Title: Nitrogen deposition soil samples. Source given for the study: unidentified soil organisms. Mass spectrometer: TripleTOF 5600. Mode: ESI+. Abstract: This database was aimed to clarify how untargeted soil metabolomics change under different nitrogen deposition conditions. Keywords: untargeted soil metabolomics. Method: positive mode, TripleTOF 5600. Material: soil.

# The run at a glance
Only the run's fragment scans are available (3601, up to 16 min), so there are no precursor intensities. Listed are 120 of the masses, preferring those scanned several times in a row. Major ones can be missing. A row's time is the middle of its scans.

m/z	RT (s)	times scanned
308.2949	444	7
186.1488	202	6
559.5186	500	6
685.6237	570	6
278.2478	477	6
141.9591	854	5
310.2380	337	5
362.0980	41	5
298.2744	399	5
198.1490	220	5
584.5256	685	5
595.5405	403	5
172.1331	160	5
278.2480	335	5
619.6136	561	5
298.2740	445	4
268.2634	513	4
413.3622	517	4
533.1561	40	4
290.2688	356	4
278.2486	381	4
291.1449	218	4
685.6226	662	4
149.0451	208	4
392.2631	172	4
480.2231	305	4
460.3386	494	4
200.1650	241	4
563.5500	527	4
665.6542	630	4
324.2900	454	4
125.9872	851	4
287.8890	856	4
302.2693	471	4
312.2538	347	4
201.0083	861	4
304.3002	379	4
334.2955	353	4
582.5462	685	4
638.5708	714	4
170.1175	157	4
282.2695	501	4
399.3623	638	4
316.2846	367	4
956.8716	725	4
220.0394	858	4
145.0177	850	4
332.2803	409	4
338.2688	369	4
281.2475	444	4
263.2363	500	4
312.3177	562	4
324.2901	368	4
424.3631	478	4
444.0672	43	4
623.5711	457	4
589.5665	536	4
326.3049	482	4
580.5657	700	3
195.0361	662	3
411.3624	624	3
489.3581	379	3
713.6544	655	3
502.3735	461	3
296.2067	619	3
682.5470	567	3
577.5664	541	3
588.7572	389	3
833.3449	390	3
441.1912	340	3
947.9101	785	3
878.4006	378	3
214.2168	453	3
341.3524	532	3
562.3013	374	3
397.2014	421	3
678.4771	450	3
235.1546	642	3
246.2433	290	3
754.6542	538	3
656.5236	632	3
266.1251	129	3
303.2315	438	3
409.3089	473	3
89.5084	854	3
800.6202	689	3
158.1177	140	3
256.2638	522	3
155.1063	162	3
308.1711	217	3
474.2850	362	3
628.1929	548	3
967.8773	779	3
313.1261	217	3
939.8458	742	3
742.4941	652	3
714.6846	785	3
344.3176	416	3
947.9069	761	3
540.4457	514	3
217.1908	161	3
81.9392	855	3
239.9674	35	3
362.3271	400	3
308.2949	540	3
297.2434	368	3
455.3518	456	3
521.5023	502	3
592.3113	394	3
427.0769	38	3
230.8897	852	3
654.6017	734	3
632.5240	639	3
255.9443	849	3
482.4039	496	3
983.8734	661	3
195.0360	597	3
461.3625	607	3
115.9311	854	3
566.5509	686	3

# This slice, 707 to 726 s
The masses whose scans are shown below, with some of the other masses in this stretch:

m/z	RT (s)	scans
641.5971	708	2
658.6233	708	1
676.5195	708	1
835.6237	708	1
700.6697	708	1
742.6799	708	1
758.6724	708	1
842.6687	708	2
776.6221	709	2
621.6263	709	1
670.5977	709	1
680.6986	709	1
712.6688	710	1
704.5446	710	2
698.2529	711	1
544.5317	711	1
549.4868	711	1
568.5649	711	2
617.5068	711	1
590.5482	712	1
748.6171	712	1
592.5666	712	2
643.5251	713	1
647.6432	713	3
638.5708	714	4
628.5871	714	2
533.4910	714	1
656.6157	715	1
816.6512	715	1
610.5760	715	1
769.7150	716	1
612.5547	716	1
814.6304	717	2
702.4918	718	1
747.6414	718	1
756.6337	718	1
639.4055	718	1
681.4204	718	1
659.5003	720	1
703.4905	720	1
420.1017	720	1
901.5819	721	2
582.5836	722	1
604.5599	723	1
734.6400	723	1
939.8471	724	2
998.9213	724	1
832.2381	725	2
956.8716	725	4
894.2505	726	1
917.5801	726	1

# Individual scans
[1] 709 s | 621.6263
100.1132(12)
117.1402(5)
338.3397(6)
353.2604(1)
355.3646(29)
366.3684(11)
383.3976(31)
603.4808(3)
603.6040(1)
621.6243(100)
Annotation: Fragments with one fitting formula: 117.1402 C6H17N2+, 100.1132 C6H14N+.

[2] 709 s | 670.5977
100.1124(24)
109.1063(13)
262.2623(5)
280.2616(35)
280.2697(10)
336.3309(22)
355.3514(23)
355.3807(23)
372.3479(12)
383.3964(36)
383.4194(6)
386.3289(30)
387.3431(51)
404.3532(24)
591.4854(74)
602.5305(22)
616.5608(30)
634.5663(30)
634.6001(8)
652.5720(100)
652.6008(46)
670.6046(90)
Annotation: Ion formula probably C40H80NO6+. A better scan would help confirm this.

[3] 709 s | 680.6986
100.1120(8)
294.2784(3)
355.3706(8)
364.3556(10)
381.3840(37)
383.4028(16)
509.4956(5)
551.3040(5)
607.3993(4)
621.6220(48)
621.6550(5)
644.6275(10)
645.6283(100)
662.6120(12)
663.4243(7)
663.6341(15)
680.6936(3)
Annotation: Precursor loses C3H9N to 621.6220. Fragments with one fitting formula: 100.1120 C6H14N+.

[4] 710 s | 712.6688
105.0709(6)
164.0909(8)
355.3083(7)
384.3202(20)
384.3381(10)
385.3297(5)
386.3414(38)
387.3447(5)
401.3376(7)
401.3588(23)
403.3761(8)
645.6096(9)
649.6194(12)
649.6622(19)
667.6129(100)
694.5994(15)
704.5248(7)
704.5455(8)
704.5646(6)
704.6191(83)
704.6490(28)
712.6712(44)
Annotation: Precursor loses C2H7N to 667.6129. Fragments with one fitting formula: 105.0709 C8H9+.

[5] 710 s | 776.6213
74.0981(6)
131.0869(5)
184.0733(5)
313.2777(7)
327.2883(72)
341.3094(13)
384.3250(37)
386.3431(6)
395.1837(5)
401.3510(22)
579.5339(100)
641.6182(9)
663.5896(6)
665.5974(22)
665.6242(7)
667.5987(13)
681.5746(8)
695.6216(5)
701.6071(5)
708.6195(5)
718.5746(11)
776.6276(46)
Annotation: Precursor ion composition C43H86NO10+; no structure assigned.
Peak formulas, by exact mass:
  776.6276 C43H86NO10+ (precursor)
  681.5746 C41H77O7+
  663.5896 C42H79O5+
  579.5339 C37H71O4+
  386.3431 C26H44NO+
  327.2883 C20H39O3+
  131.0869 C10H11+
  74.0981 C4H12N+

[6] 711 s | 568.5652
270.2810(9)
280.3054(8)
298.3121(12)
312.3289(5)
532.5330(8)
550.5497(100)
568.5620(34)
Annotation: Ion formula C36H74NO3+; adduct and structure open. A better scan would help confirm this.

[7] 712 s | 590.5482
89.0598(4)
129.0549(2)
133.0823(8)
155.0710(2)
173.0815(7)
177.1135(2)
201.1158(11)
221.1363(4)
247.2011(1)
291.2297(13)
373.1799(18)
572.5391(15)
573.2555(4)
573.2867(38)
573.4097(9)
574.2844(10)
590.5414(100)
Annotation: Precursor loses H2O to 572.5391. Fragments with one fitting formula: 89.0598 C4H9O2+.

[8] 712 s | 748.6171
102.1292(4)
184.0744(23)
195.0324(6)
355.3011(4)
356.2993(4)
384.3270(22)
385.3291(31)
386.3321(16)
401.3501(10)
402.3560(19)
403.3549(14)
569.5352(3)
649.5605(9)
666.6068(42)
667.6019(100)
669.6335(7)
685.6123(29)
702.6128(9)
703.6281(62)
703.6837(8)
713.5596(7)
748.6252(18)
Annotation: Tentative formulas, best first: C42H87NO7P+, score 0.17.

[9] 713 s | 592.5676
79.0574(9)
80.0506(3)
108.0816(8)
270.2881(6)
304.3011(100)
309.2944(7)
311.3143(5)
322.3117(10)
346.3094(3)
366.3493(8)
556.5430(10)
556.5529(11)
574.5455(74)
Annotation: Probably Cer 38:2;O2, C38H73NO3, as [M+H]+. (p = 0.72).
Peak formulas, by exact mass:
  556.5430 C38H70NO+
  322.3117 C21H40NO+
  304.3011 C21H38N+
  108.0816 C7H10N+

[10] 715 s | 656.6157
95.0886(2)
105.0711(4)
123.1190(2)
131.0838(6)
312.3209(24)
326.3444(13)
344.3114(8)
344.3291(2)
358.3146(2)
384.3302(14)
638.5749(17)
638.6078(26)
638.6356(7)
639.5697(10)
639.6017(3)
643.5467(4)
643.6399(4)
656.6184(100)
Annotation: Probably Cer 40:0;O4, C40H81NO5, as [M+H]+.

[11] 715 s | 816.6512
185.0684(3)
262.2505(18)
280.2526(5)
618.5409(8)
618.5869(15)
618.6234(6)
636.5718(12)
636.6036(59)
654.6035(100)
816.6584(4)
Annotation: Ion formula probably C46H90NO10+. A better scan would help confirm this. (p = 0.72).
Peak formulas, by exact mass:
  816.6584 C46H90NO10+ (precursor)
  654.6035 C40H80NO5+
  636.6036 C44H78NO+
  636.5718 C43H74NO2+
  618.6234 C41H80NO2+
  618.5869 C40H76NO3+

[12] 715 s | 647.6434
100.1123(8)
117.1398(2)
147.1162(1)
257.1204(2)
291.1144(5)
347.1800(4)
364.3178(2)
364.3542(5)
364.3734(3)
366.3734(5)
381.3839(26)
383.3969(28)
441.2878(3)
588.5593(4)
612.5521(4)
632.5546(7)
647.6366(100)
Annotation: Fragments with one fitting formula: 117.1398 C6H17N2+, 100.1123 C6H14N+.

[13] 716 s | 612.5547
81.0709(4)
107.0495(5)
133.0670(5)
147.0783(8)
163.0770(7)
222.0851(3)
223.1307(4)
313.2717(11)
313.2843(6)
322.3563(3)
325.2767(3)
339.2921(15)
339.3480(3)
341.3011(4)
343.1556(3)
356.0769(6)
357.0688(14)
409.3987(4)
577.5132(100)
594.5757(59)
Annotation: Ion formula probably C37H74NO5+.

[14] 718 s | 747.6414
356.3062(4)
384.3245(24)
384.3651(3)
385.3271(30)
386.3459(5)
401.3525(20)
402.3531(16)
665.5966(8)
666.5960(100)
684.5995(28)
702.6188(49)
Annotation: Precursor loses CH3NO to 702.6188. Tentative formulas, best first: C42H88N2O6P+, score 0.09.

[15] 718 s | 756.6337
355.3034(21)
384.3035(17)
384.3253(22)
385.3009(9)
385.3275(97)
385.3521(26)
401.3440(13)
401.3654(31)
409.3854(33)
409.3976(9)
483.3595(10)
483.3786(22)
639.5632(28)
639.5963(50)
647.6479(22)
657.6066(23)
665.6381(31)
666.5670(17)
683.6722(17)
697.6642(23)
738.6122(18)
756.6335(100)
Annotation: Tentative formulas, best first: C44H87NO6P+, score 0.15.

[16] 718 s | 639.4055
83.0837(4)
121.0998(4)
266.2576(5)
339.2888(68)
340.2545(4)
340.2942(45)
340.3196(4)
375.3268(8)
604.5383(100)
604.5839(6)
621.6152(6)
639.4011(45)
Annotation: Ion formula probably C33H60NaO10+. This ion alone may not settle the call.

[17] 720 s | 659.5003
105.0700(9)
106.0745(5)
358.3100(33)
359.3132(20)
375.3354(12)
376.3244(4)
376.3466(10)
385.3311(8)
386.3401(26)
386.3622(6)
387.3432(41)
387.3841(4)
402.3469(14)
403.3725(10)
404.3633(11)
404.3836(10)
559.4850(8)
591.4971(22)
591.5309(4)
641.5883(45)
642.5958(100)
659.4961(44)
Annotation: Ion formula C39H72KO5+; adduct and structure open. This ion alone may not settle the call.

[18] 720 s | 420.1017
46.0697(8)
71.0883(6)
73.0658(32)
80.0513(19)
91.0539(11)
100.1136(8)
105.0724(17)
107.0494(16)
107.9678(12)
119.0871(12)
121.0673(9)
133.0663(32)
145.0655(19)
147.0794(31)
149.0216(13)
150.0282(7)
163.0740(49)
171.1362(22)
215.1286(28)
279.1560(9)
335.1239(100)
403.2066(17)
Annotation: Ion formula probably C19H16F6NO3+. (p = 0.54).
Possible structures for C19H15F6NO3 [M+H]+ (probability):
  COc1ccc(C(C)=O)cc1CC(=O)Nc1cc(C(F)(F)F)cc(C(F)(F)F)c1: 21%
  other: 79%
Peak formulas, by exact mass:
  163.0740 C8H10F3+
  147.0794 C10H11O+
  121.0673 C5H10FO2+
  105.0724 C5H10FO+
  100.1136 C6H14N+
  91.0539 C7H7+
  73.0658 C4H9O+

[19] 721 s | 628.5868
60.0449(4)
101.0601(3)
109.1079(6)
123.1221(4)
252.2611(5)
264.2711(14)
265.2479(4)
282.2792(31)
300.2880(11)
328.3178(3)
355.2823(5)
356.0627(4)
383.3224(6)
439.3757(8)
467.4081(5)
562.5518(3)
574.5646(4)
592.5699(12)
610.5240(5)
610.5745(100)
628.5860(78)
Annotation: Tentatively the lipid Cer 38:0;O4 (C38H77NO5, [M+H]+). (p = 0.58).
Peak formulas, by exact mass:
  628.5860 C38H78NO5+ (precursor)
  610.5745 C38H76NO4+
  592.5699 C38H74NO3+
  300.2880 C18H38NO2+
  282.2792 C18H36NO+
  264.2711 C18H34N+

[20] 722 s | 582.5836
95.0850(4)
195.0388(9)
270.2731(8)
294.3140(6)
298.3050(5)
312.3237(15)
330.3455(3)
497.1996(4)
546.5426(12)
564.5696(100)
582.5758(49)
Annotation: Tentatively the lipid Cer 37:0;O2 (C37H75NO3, [M+H]+). A better scan would help confirm this. (p = 0.70).
Peak formulas, by exact mass:
  564.5696 C37H74NO2+
  294.3140 C20H40N+

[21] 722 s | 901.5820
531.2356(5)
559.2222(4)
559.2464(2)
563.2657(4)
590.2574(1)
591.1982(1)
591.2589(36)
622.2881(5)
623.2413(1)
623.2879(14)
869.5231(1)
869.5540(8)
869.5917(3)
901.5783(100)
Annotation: Ion formula probably C56H77N4O6+. (p = 0.68). Class: Tetrapyrroles and derivatives.
Peak formulas, by exact mass:
  901.5783 C56H77N4O6+ (precursor)
  623.2879 C36H39N4O6+
  622.2881 C37H40N3O6+
  591.2589 C35H35N4O5+
  563.2657 C34H35N4O4+
  559.2464 C37H35O5+
  559.2222 C35H31N2O5+

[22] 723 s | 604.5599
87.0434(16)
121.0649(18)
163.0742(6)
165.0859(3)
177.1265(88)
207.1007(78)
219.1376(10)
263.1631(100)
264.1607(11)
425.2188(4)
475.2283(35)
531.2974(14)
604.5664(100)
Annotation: Probably Cer 37:0;O2, C37H75NO3, as [M+Na]+. This ion alone may not settle the call. (p = 0.88).
Peak formulas, by exact mass:
  604.5664 C37H75NNaO3+ (precursor)
  121.0649 C8H9O+
  87.0434 C4H7O2+

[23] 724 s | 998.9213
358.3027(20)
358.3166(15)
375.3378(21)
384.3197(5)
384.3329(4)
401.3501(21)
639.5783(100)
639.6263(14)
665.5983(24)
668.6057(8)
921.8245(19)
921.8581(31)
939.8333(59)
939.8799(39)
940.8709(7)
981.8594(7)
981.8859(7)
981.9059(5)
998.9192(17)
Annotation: Ion formula probably C64H120NO6+. A better scan would help confirm this. (p = 0.78).
Peak formulas, by exact mass:
  998.9192 C64H120NO6+ (precursor)
  981.8859 C64H117O6+
  940.8709 C61H114NO5+
  939.8799 C62H115O5+
  939.8333 C61H111O6+
  921.8581 C62H113O4+
  921.8245 C61H109O5+
  668.6057 C44H78NO3+
  639.6263 C41H83O4+
  639.5783 C43H75O3+

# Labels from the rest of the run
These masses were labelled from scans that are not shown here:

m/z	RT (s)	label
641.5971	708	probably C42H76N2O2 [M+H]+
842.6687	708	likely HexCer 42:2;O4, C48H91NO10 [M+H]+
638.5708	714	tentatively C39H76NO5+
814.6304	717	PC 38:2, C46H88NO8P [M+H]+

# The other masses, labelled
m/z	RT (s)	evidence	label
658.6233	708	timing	probably [M+NH4]+ of the molecule that gives 641.5971 (C42H76N2O2)
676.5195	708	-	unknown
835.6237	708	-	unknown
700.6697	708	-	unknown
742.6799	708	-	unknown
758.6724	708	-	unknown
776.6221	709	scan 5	C43H86NO10+
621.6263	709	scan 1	unknown
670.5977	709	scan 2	tentatively C40H80NO6+
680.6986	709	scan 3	unknown
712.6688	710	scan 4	unknown
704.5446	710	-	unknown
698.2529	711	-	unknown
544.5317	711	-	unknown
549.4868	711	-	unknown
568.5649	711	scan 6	probably C36H74NO3+
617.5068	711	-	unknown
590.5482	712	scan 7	unknown
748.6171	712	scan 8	unknown
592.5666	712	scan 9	likely Cer 38:2;O2, C38H73NO3 [M+H]+
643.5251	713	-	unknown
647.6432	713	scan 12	unknown
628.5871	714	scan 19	tentatively Cer 38:0;O4, C38H77NO5 [M+H]+
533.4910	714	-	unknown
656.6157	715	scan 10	likely Cer 40:0;O4, C40H81NO5 [M+H]+
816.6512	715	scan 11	tentatively C46H90NO10+
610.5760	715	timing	probably [M+H-H2O]+ of the molecule that gives 628.5871 (tentatively Cer 38:0;O4)
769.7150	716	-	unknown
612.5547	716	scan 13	tentatively C37H74NO5+
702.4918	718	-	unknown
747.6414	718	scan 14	unknown
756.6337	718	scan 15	unknown
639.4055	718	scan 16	tentatively C33H60NaO10+
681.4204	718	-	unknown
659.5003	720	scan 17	probably C39H72KO5+
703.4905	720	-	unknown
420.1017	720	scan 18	tentatively C19H16F6NO3+
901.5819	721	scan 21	tentatively C56H77N4O6+
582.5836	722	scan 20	tentatively Cer 37:0;O2, C37H75NO3 [M+H]+
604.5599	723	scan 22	likely Cer 37:0;O2, C37H75NO3 [M+Na]+
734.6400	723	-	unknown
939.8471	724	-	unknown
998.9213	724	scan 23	tentatively C64H120NO6+
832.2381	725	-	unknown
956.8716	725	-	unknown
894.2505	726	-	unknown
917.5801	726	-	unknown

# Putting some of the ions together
- At 708 s, 2 masses probably come from one molecule, C42H76N2O2: 641.5971 [M+H]+ and 658.6233 [M+NH4]+.
- At 714 s, 2 masses probably come from one molecule, tentatively Cer 38:0;O4 (C38H77NO5): 628.5871 [M+H]+ and 610.5760 [M+H-H2O]+.